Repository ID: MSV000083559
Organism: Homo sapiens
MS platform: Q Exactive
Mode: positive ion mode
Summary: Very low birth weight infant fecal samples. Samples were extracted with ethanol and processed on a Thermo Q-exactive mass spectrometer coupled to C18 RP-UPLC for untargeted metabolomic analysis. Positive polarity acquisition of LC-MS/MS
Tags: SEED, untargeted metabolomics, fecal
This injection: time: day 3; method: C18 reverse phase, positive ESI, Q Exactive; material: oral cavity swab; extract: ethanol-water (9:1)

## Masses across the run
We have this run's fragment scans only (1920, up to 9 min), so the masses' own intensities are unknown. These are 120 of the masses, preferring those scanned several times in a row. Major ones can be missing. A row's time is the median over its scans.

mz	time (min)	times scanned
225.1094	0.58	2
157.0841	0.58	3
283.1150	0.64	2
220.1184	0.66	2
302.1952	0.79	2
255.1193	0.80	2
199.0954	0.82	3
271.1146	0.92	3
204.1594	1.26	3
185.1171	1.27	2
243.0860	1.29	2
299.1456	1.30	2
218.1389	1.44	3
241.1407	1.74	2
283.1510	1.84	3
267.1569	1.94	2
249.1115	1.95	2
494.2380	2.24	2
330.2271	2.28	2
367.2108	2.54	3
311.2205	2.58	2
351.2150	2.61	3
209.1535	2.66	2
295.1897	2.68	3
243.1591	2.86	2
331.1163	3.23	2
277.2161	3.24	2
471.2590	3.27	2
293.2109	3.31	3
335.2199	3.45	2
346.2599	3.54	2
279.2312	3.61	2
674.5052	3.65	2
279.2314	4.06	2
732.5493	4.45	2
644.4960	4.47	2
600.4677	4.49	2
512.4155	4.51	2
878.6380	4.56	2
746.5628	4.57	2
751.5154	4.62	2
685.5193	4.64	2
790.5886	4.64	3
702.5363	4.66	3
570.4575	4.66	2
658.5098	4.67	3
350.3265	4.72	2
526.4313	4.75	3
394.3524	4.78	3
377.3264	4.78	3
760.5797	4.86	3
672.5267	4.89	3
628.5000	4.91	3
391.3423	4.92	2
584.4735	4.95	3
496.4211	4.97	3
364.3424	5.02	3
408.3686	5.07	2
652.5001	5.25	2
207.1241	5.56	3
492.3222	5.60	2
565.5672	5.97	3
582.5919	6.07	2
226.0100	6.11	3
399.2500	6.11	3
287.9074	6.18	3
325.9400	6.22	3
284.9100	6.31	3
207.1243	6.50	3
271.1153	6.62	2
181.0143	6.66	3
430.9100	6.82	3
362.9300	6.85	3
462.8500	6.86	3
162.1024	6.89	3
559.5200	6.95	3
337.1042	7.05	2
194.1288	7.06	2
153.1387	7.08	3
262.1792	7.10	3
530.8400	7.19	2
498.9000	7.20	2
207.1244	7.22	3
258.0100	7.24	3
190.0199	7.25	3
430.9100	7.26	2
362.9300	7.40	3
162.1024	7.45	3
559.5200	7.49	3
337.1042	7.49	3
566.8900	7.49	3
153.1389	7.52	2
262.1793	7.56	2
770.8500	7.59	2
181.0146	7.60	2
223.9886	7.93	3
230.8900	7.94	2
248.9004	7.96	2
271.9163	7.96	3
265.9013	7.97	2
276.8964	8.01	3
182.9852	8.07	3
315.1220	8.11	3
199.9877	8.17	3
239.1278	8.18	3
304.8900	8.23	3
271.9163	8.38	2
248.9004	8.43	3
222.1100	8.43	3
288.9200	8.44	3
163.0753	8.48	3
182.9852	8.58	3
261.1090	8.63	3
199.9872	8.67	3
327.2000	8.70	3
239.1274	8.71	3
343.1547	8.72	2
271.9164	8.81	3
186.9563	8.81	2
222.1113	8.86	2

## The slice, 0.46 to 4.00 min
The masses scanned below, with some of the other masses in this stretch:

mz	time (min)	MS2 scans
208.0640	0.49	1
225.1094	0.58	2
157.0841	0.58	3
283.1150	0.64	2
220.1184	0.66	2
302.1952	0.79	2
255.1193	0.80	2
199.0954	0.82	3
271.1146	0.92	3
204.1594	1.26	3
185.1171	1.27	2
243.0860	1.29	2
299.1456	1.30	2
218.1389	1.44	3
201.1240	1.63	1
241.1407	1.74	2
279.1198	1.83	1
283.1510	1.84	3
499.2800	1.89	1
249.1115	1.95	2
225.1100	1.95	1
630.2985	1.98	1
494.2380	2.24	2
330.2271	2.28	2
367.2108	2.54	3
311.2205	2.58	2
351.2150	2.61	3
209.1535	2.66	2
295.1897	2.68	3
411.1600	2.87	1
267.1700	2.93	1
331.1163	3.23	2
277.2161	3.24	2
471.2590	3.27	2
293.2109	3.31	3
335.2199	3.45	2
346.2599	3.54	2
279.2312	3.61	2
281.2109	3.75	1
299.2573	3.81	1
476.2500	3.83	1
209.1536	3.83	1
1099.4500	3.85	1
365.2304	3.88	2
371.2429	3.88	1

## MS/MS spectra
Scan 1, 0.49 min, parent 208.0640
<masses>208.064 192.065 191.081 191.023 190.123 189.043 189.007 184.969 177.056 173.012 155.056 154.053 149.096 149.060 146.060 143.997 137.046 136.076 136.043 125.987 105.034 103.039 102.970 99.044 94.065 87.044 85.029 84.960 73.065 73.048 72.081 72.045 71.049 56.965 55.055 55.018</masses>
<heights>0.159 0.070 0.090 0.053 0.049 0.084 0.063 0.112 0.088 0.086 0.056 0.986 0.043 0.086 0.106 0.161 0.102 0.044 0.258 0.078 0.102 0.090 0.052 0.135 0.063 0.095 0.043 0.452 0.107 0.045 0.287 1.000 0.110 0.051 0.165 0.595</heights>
C7H13NO4S, [M+H]+: 2-Acrylamido-2-methyl-1-propanesulfonic acid or an isomer (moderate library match). C=CC(=O)NC(C)(C)CS(=O)(=O)O.
Peak formulas, by exact mass:
- 55.018 = C3H3O+ (C4H11NO3S lost)
- 55.055 = C4H7+ (C3H7NO4S lost)
- 72.045 = C3H6NO+ (C4H8O3S lost)
- 72.081 = C4H10N+ (C3H4O4S lost)
- 73.065 = C4H9O+ (C3H5NO3S lost)
- 136.043 = C4H10NO2S+ (C3H4O2 lost)
- 154.053 = C4H12NO3S+ (C3H2O lost)
- 208.064 = C7H14NO4S+ precursor

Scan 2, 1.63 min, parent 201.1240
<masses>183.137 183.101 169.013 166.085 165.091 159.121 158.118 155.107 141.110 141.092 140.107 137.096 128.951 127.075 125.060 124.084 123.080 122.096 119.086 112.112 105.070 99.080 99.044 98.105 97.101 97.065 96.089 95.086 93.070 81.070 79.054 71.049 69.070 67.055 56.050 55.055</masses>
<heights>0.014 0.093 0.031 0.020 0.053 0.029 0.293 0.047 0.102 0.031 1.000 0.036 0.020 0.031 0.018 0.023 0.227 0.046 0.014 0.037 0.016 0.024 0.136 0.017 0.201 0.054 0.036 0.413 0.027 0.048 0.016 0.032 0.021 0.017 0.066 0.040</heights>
Ion formula C9H17N2O3+; adduct and structure open. Estimated probability 1.00.
Peak formulas, by exact mass:
- 56.050 = C3H6N+ (C6H11NO3 lost)
- 81.070 = C6H9+ (C3H8N2O3 lost)
- 95.086 = C7H11+ (C2H6N2O3 lost)
- 97.065 = C6H9O+ (C3H8N2O2 lost)
- 97.101 = C7H13+ (C2H4N2O3 lost)
- 99.044 = C5H7O2+ (C4H10N2O lost)
- 122.096 = C8H12N+ (CH5NO3 lost)
- 123.080 = C8H11O+ (CH6N2O2 lost)
- 140.107 = C8H14NO+ (CH3NO2 lost)
- 158.118 = C8H16NO2+ (HNCO lost)

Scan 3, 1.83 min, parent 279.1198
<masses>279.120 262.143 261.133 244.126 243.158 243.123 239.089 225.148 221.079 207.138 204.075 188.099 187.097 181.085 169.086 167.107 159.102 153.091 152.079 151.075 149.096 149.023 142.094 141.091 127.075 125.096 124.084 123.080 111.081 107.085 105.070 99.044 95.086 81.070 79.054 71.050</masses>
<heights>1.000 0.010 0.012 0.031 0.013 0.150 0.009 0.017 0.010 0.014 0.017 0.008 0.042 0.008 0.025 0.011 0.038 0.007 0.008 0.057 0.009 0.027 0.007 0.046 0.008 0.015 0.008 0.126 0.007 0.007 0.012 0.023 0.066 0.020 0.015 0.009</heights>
Likely formula C13H20O5 ([M+Na]+, ion C13H20NaO5+). Estimated probability 0.92.
Peak formulas, by exact mass:
- 71.050 = C4H7O+
- 79.054 = C6H7+
- 81.070 = C6H9+ (C7H11NaO5 lost)
- 95.086 = C7H11+ (C6H9NaO5 lost)
- 99.044 = C5H7O2+ (C8H13NaO3 lost)
- 105.070 = C8H9+ (C5H11NaO5 lost)
- 107.085 = C8H11+ (C5H9NaO5 lost)
- 111.081 = C7H11O+ (C6H9NaO4 lost)
- 123.080 = C8H11O+ (C5H9NaO4 lost)
- 125.096 = C8H13O+ (C5H7NaO4 lost)
- 127.075 = C7H11O2+ (C6H9NaO3 lost)
- 141.091 = C8H13O2+ (C5H7NaO3 lost)
- 149.023 = C8H5O3+
- 149.096 = C10H13O+ (C3H7NaO4 lost)
- 151.075 = C9H11O2+ (C4H9NaO3 lost)
- 153.091 = C9H13O2+ (C4H7NaO3 lost)
- 159.102 = C8H15O3+ (C5H5NaO2 lost)
- 167.107 = C10H15O2+ (C3H5NaO3 lost)
- 169.086 = C9H13O3+ (C4H7NaO2 lost)
- 181.085 = C10H13O3+ (C3H7NaO2 lost)
- 187.097 = C9H15O4+ (C4H5NaO lost)
- 204.075 = C10H13NaO3+•
- 221.079 = C10H14NaO4+ (C3H6O lost)
- 239.089 = C10H16NaO5+ (C3H4 lost)
- 243.123 = C12H19O5+ (CHNa lost)
- 279.120 = C13H20NaO5+ precursor

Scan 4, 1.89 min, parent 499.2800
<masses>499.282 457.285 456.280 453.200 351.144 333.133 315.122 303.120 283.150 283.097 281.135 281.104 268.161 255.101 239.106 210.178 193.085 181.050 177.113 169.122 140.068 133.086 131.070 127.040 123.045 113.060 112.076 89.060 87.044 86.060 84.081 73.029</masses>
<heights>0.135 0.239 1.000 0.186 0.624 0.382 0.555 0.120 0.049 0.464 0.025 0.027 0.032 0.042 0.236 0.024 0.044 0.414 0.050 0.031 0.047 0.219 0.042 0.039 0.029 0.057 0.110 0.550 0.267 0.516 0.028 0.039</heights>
Tentative composition C28H39N2O6+. Another ion of the same compound would help confirm this. Estimated probability 0.58.
Peak formulas, by exact mass:
- 86.060 = C4H8NO+
- 87.044 = C4H7O2+
- 112.076 = C6H10NO+
- 113.060 = C6H9O2+
- 131.070 = C6H11O3+
- 181.050 = C9H9O4+
- 193.085 = C11H13O3+
- 239.106 = C16H15O2+
- 255.101 = C16H15O3+
- 283.097 = C17H15O4+
- 315.122 = C18H19O5+ (C10H20N2O lost)
- 333.133 = C18H21O6+ (C10H18N2 lost)
- 499.282 = C28H39N2O6+ precursor

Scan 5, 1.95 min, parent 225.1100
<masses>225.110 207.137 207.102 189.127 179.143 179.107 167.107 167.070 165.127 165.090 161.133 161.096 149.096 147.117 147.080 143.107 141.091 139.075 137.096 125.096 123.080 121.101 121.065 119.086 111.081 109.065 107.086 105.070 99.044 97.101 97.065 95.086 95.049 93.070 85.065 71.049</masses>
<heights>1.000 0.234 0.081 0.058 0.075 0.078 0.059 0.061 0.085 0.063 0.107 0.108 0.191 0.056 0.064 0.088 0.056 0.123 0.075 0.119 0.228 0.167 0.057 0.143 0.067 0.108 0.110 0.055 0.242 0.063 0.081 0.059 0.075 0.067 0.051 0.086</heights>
Tentative composition C10H18NaO4+. The call may need more than this one scan. Estimated probability 0.67.
Peak formulas, by exact mass:
- 71.049 = C4H7O+ (C6H11NaO3 lost)
- 85.065 = C5H9O+ (C5H9NaO3 lost)
- 93.070 = C7H9+
- 95.049 = C6H7O+
- 95.086 = C7H11+ (C3H7NaO4 lost)
- 97.065 = C6H9O+ (C4H9NaO3 lost)
- 97.101 = C7H13+ (C3H5NaO4 lost)
- 99.044 = C5H7O2+ (C5H11NaO2 lost)
- 105.070 = C8H9+
- 107.086 = C8H11+
- 109.065 = C7H9O+
- 111.081 = C7H11O+ (C3H7NaO3 lost)
- 119.086 = C9H11+
- 121.065 = C8H9O+
- 121.101 = C9H13+
- 123.080 = C8H11O+
- 125.096 = C8H13O+ (C2H5NaO3 lost)
- 137.096 = C9H13O+
- 139.075 = C8H11O2+
- 141.091 = C8H13O2+ (C2H5NaO2 lost)
- 143.107 = C8H15O2+ (C2H3NaO2 lost)
- 147.080 = C10H11O+
- 149.096 = C10H13O+
- 165.090 = C10H13O2+
- 167.107 = C10H15O2+
- 225.110 = C10H18NaO4+ precursor

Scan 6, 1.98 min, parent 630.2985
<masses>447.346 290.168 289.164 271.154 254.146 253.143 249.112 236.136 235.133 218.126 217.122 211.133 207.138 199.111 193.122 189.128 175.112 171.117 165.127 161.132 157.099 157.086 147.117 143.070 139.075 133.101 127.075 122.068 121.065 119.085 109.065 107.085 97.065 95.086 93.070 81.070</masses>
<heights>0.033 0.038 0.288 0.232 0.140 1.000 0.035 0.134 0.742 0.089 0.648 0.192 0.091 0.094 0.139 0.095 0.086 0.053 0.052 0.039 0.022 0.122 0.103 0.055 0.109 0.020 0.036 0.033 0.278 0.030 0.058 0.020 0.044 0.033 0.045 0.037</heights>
Likely formula C26H44O16 ([M+NH4]+, ion C26H48NO16+). Estimated probability 0.99.
Structure candidates for C26H44O16 [M+NH4]+, most likely first:
- CC(CC=CCC(C)C(CC(=O)O)OC1OC(CO)C(O)C(O)C1O)C(CC(=O)O)OC1OC(CO)C(O)C(O)C1O (17%)
- not listed (83%)
Peak formulas, by exact mass:
- 93.070 = C7H9+
- 97.065 = C6H9O+
- 109.065 = C7H9O+
- 121.065 = C8H9O+
- 139.075 = C8H11O2+
- 143.070 = C7H11O3+
- 147.117 = C11H15+
- 157.086 = C8H13O3+
- 165.127 = C11H17O+
- 171.117 = C13H15+
- 175.112 = C12H15O+
- 189.128 = C13H17O+
- 193.122 = C12H17O2+
- 199.111 = C14H15O+
- 207.138 = C13H19O2+
- 211.133 = C12H19O3+
- 217.122 = C14H17O2+
- 235.133 = C14H19O3+
- 253.143 = C14H21O4+
- 271.154 = C14H23O5+
- 289.164 = C14H25O6+

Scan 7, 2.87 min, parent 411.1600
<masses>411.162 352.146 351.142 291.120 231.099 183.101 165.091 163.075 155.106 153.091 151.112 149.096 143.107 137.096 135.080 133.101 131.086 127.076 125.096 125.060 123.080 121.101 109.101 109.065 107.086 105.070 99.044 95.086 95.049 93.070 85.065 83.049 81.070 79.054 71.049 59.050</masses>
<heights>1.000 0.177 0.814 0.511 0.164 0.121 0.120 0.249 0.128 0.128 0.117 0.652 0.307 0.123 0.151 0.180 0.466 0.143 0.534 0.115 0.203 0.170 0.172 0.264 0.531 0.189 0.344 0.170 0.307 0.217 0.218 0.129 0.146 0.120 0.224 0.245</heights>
Likely formula C18H28O9 ([M+Na]+, ion C18H28NaO9+). Estimated probability 0.93.
Peak formulas, by exact mass:
- 59.050 = C3H7O+
- 71.049 = C4H7O+
- 79.054 = C6H7+
- 81.070 = C6H9+
- 83.049 = C5H7O+
- 85.065 = C5H9O+
- 93.070 = C7H9+
- 95.049 = C6H7O+
- 95.086 = C7H11+
- 99.044 = C5H7O2+
- 105.070 = C8H9+
- 107.086 = C8H11+
- 109.065 = C7H9O+
- 109.101 = C8H13+
- 121.101 = C9H13+
- 123.080 = C8H11O+
- 125.060 = C7H9O2+
- 125.096 = C8H13O+
- 127.076 = C7H11O2+
- 131.086 = C10H11+
- 133.101 = C10H13+
- 135.080 = C9H11O+
- 137.096 = C9H13O+
- 143.107 = C8H15O2+
- 149.096 = C10H13O+
- 151.112 = C10H15O+
- 153.091 = C9H13O2+
- 155.106 = C9H15O2+
- 163.075 = C10H11O2+
- 165.091 = C10H13O2+
- 183.101 = C10H15O3+
- 231.099 = C12H16NaO3+ (C6H12O6 lost)
- 291.120 = C14H20NaO5+ (C4H8O4 lost)
- 351.142 = C16H24NaO7+ (C2H4O2 lost)
- 411.162 = C18H28NaO9+ precursor

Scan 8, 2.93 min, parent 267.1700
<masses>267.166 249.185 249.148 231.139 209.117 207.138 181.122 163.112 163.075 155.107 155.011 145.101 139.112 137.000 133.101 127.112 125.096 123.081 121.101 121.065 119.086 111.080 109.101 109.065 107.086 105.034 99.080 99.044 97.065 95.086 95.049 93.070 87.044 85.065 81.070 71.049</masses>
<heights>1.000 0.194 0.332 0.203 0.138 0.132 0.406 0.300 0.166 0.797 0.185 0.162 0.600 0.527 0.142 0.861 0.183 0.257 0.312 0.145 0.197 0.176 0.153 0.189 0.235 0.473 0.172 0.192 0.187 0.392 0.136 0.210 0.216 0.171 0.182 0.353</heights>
Tentative formulas, best first: C14H23N2O3+ 0.23. Fragments with one fitting formula: 145.101 C11H13+, 133.101 C10H13+, 121.101 C9H13+, 119.086 C9H11+, 109.101 C8H13+, 107.086 C8H11+, 95.086 C7H11+, 93.070 C7H9+, 87.044 C4H7O2+, 81.070 C6H9+, 71.049 C4H7O+.

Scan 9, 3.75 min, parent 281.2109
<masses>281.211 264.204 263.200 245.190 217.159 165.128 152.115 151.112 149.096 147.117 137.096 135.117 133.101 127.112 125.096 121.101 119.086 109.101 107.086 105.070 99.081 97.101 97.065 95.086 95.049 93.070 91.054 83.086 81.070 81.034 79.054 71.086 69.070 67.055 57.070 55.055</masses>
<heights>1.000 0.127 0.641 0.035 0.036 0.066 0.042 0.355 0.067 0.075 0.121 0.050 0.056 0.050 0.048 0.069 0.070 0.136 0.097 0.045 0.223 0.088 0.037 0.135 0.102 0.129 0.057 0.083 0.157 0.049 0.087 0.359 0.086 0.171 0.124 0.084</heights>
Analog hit: FA 18:1;O2 | [M+H-H2O]+ | delta -16.0313 | -CH4. That gives C17H29O3+. The formula is firmer than the structure.
Peak formulas, by exact mass:
- 55.055 = C4H7+
- 57.070 = C4H9+
- 67.055 = C5H7+
- 69.070 = C5H9+
- 71.086 = C5H11+
- 79.054 = C6H7+
- 81.070 = C6H9+
- 83.086 = C6H11+ (C11H18O3 lost)
- 91.054 = C7H7+ (C10H22O3 lost)
- 93.070 = C7H9+ (C10H20O3 lost)
- 95.086 = C7H11+ (C10H18O3 lost)
- 97.065 = C6H9O+ (C11H20O2 lost)
- 97.101 = C7H13+ (C10H16O3 lost)
- 99.081 = C6H11O+ (C11H18O2 lost)
- 105.070 = C8H9+ (C9H20O3 lost)
- 107.086 = C8H11+ (C9H18O3 lost)
- 109.101 = C8H13+ (C9H16O3 lost)
- 119.086 = C9H11+ (C8H18O3 lost)
- 121.101 = C9H13+ (C8H16O3 lost)
- 133.101 = C10H13+ (C7H16O3 lost)
- 135.117 = C10H15+ (C7H14O3 lost)
- 137.096 = C9H13O+ (C8H16O2 lost)
- 147.117 = C11H15+ (C6H14O3 lost)
- 149.096 = C10H13O+ (C7H16O2 lost)
- 151.112 = C10H15O+ (C7H14O2 lost)
- 165.128 = C11H17O+ (C6H12O2 lost)
- 245.190 = C17H25O+ (2 H2O lost)
- 263.200 = C17H27O2+ (H2O lost)
- 281.211 = C17H29O3+ precursor

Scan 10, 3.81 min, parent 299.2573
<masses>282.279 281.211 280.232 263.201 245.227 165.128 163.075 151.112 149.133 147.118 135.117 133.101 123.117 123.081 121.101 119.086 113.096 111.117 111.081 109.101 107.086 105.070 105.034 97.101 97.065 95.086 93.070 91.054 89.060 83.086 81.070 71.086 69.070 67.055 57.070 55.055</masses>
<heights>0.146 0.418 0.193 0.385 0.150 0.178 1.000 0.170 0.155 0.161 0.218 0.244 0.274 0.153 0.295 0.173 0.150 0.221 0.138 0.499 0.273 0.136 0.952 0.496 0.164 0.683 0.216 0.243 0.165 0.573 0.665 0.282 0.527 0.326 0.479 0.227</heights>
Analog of FA 18:1; mass difference +15.9949, +O. Formula C18H34O3, [M+H]+. The formula is firmer than the structure.
Peak formulas, by exact mass:
- 55.055 = C4H7+
- 57.070 = C4H9+
- 67.055 = C5H7+
- 69.070 = C5H9+
- 71.086 = C5H11+
- 81.070 = C6H9+
- 83.086 = C6H11+
- 91.054 = C7H7+
- 93.070 = C7H9+
- 95.086 = C7H11+
- 97.065 = C6H9O+
- 97.101 = C7H13+
- 107.086 = C8H11+
- 109.101 = C8H13+ (C10H22O3 lost)
- 111.081 = C7H11O+ (C11H24O2 lost)
- 111.117 = C8H15+ (C10H20O3 lost)
- 113.096 = C7H13O+ (C11H22O2 lost)
- 119.086 = C9H11+
- 121.101 = C9H13+
- 123.081 = C8H11O+
- 123.117 = C9H15+ (C9H20O3 lost)
- 133.101 = C10H13+
- 135.117 = C10H15+
- 149.133 = C11H17+
- 151.112 = C10H15O+

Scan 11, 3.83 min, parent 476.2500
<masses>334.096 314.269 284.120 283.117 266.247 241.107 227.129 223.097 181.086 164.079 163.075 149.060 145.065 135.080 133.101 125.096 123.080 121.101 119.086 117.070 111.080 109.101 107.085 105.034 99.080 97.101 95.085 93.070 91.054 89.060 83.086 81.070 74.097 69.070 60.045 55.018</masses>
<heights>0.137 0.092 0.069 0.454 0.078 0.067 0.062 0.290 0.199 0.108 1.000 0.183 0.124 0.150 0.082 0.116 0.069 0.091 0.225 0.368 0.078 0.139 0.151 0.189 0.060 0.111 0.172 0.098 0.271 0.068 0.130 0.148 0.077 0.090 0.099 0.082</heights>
Tentative composition C22H38NO10+. Estimated probability 0.59.
Peak formulas, by exact mass:
- 55.018 = C3H3O+
- 69.070 = C5H9+
- 81.070 = C6H9+
- 83.086 = C6H11+
- 89.060 = C4H9O2+
- 91.054 = C7H7+
- 93.070 = C7H9+
- 95.085 = C7H11+
- 97.101 = C7H13+
- 99.080 = C6H11O+
- 105.034 = C7H5O+
- 107.085 = C8H11+
- 109.101 = C8H13+
- 111.080 = C7H11O+
- 117.070 = C9H9+
- 119.086 = C9H11+
- 121.101 = C9H13+
- 123.080 = C8H11O+
- 125.096 = C8H13O+
- 133.101 = C10H13+
- 135.080 = C9H11O+
- 145.065 = C10H9O+
- 149.060 = C9H9O2+
- 163.075 = C10H11O2+
- 181.086 = C10H13O3+
- 223.097 = C12H15O4+
- 227.129 = C12H19O4+
- 241.107 = C12H17O5+
- 266.247 = C17H32NO+
- 283.117 = C14H19O6+ (C8H19NO4 lost)
- 314.269 = C18H36NO3+ (C4H2O7 lost)

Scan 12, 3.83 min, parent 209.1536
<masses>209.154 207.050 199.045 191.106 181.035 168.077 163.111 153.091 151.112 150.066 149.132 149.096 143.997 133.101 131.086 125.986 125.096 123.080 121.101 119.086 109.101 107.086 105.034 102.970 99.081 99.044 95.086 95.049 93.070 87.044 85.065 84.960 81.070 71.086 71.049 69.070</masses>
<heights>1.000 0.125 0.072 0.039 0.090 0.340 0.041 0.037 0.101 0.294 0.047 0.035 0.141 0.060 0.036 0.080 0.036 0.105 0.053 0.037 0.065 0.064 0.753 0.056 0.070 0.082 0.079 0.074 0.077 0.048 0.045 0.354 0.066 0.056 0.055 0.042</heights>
Likely formula C13H20O2 ([M+H]+, ion C13H21O2+).

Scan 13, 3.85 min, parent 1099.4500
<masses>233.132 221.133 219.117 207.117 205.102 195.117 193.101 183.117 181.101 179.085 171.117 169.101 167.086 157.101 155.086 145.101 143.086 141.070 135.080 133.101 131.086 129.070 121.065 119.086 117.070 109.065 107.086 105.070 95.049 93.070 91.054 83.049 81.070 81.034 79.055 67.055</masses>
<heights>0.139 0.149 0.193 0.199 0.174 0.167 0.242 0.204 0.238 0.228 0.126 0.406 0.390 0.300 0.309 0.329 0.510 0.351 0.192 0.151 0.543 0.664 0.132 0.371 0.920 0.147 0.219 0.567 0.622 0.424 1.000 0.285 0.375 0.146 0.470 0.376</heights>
Fragments with one fitting formula: 171.117 C13H15+, 169.101 C13H13+, 157.101 C12H13+, 155.086 C12H11+, 145.101 C11H13+, 143.086 C11H11+, 141.070 C11H9+, 133.101 C10H13+, 131.086 C10H11+, 129.070 C10H9+, 119.086 C9H11+, 117.070 C9H9+, 107.086 C8H11+, 105.070 C8H9+, 93.070 C7H9+, 91.054 C7H7+, 81.070 C6H9+, 81.034 C5H5O+, 79.055 C6H7+, 67.055 C5H7+.

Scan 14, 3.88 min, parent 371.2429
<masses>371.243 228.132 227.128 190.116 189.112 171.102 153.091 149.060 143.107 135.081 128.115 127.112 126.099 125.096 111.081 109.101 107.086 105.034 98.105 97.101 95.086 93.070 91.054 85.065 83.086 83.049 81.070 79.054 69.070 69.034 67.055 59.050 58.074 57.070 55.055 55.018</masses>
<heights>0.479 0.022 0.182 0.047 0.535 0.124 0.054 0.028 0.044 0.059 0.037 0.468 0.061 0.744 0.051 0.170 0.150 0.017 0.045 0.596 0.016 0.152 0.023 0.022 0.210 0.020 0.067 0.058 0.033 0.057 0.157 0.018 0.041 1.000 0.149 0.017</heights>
Tentative composition C20H35O6+. Estimated probability 0.88.
Peak formulas, by exact mass:
- 55.055 = C4H7+
- 57.070 = C4H9+
- 67.055 = C5H7+
- 69.034 = C4H5O+
- 79.054 = C6H7+
- 81.070 = C6H9+
- 83.086 = C6H11+
- 93.070 = C7H9+
- 97.101 = C7H13+
- 107.086 = C8H11+
- 109.101 = C8H13+
- 111.081 = C7H11O+
- 125.096 = C8H13O+
- 127.112 = C8H15O+
- 135.081 = C9H11O+
- 143.107 = C8H15O2+
- 153.091 = C9H13O2+
- 171.102 = C9H15O3+
- 189.112 = C9H17O4+ (C11H18O2 lost)
- 227.128 = C12H19O4+ (C8H16O2 lost)
- 371.243 = C20H35O6+ precursor

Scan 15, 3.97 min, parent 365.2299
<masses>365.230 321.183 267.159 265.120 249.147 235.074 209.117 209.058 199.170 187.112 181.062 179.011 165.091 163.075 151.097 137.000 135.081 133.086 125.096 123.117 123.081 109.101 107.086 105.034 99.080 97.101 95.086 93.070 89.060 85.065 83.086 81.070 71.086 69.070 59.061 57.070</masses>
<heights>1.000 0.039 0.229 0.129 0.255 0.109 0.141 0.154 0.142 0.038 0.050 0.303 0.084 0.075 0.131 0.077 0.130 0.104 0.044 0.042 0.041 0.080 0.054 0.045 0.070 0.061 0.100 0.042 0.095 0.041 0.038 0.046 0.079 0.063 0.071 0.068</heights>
Tentative composition C21H33O5+. This scan alone may not settle the call. Estimated probability 0.72.
Peak formulas, by exact mass:
- 57.070 = C4H9+
- 69.070 = C5H9+
- 71.086 = C5H11+
- 81.070 = C6H9+
- 83.086 = C6H11+
- 85.065 = C5H9O+
- 93.070 = C7H9+
- 95.086 = C7H11+
- 97.101 = C7H13+
- 99.080 = C6H11O+
- 105.034 = C7H5O+
- 107.086 = C8H11+
- 109.101 = C8H13+
- 123.081 = C8H11O+
- 123.117 = C9H15+
- 125.096 = C8H13O+
- 135.081 = C9H11O+
- 151.097 = C6H15O4+
- 163.075 = C10H11O2+
- 165.091 = C10H13O2+
- 187.112 = C13H15O+ (C8H18O4 lost)
- 199.170 = C12H23O2+ (C9H10O3 lost)
- 209.117 = C12H17O3+ (C9H16O2 lost)
- 267.159 = C15H23O4+ (C6H10O lost)
- 365.230 = C21H33O5+ precursor

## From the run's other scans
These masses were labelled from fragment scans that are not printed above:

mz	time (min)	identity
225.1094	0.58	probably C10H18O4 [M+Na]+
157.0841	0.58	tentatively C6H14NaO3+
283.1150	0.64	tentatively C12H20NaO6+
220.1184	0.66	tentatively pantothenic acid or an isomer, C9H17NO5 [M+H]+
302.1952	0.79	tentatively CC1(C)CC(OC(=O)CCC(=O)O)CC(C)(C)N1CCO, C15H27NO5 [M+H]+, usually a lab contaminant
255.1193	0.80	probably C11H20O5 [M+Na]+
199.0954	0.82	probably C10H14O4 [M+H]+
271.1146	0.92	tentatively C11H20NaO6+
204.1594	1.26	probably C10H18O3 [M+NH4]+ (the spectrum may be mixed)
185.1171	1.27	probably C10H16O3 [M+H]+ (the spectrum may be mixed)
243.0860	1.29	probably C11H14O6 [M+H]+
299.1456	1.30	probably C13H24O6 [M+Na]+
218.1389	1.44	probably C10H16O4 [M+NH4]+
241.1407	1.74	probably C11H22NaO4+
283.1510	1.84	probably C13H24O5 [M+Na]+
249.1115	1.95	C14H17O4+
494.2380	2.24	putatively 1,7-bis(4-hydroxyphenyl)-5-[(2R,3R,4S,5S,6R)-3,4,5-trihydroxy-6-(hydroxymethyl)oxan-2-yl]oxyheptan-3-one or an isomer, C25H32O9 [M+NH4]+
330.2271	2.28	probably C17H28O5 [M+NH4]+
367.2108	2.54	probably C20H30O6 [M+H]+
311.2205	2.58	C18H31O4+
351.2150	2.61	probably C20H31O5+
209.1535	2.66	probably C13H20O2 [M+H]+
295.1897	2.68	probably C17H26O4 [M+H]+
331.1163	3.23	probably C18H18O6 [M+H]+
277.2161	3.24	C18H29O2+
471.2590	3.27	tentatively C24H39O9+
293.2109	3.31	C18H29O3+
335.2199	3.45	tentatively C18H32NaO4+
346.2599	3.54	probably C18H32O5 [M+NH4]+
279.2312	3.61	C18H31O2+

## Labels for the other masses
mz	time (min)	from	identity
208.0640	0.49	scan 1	tentatively 2-Acrylamido-2-methyl-1-propanesulfonic acid or an isomer, C7H13NO4S [M+H]+
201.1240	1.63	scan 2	C9H17N2O3+
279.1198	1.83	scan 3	probably C13H20O5 [M+Na]+
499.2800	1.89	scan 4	tentatively C28H39N2O6+
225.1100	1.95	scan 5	tentatively C10H18NaO4+
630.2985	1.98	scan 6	probably C26H44O16 [M+NH4]+
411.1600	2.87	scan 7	probably C18H28O9 [M+Na]+
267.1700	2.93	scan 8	unlabelled
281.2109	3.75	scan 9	C17H29O3+
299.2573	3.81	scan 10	probably C18H34O3 [M+H]+
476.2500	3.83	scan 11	tentatively C22H38NO10+
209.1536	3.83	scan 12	probably C13H20O2 [M+H]+
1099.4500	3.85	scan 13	unlabelled
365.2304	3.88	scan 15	tentatively C21H33O5+
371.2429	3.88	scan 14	tentatively C20H35O6+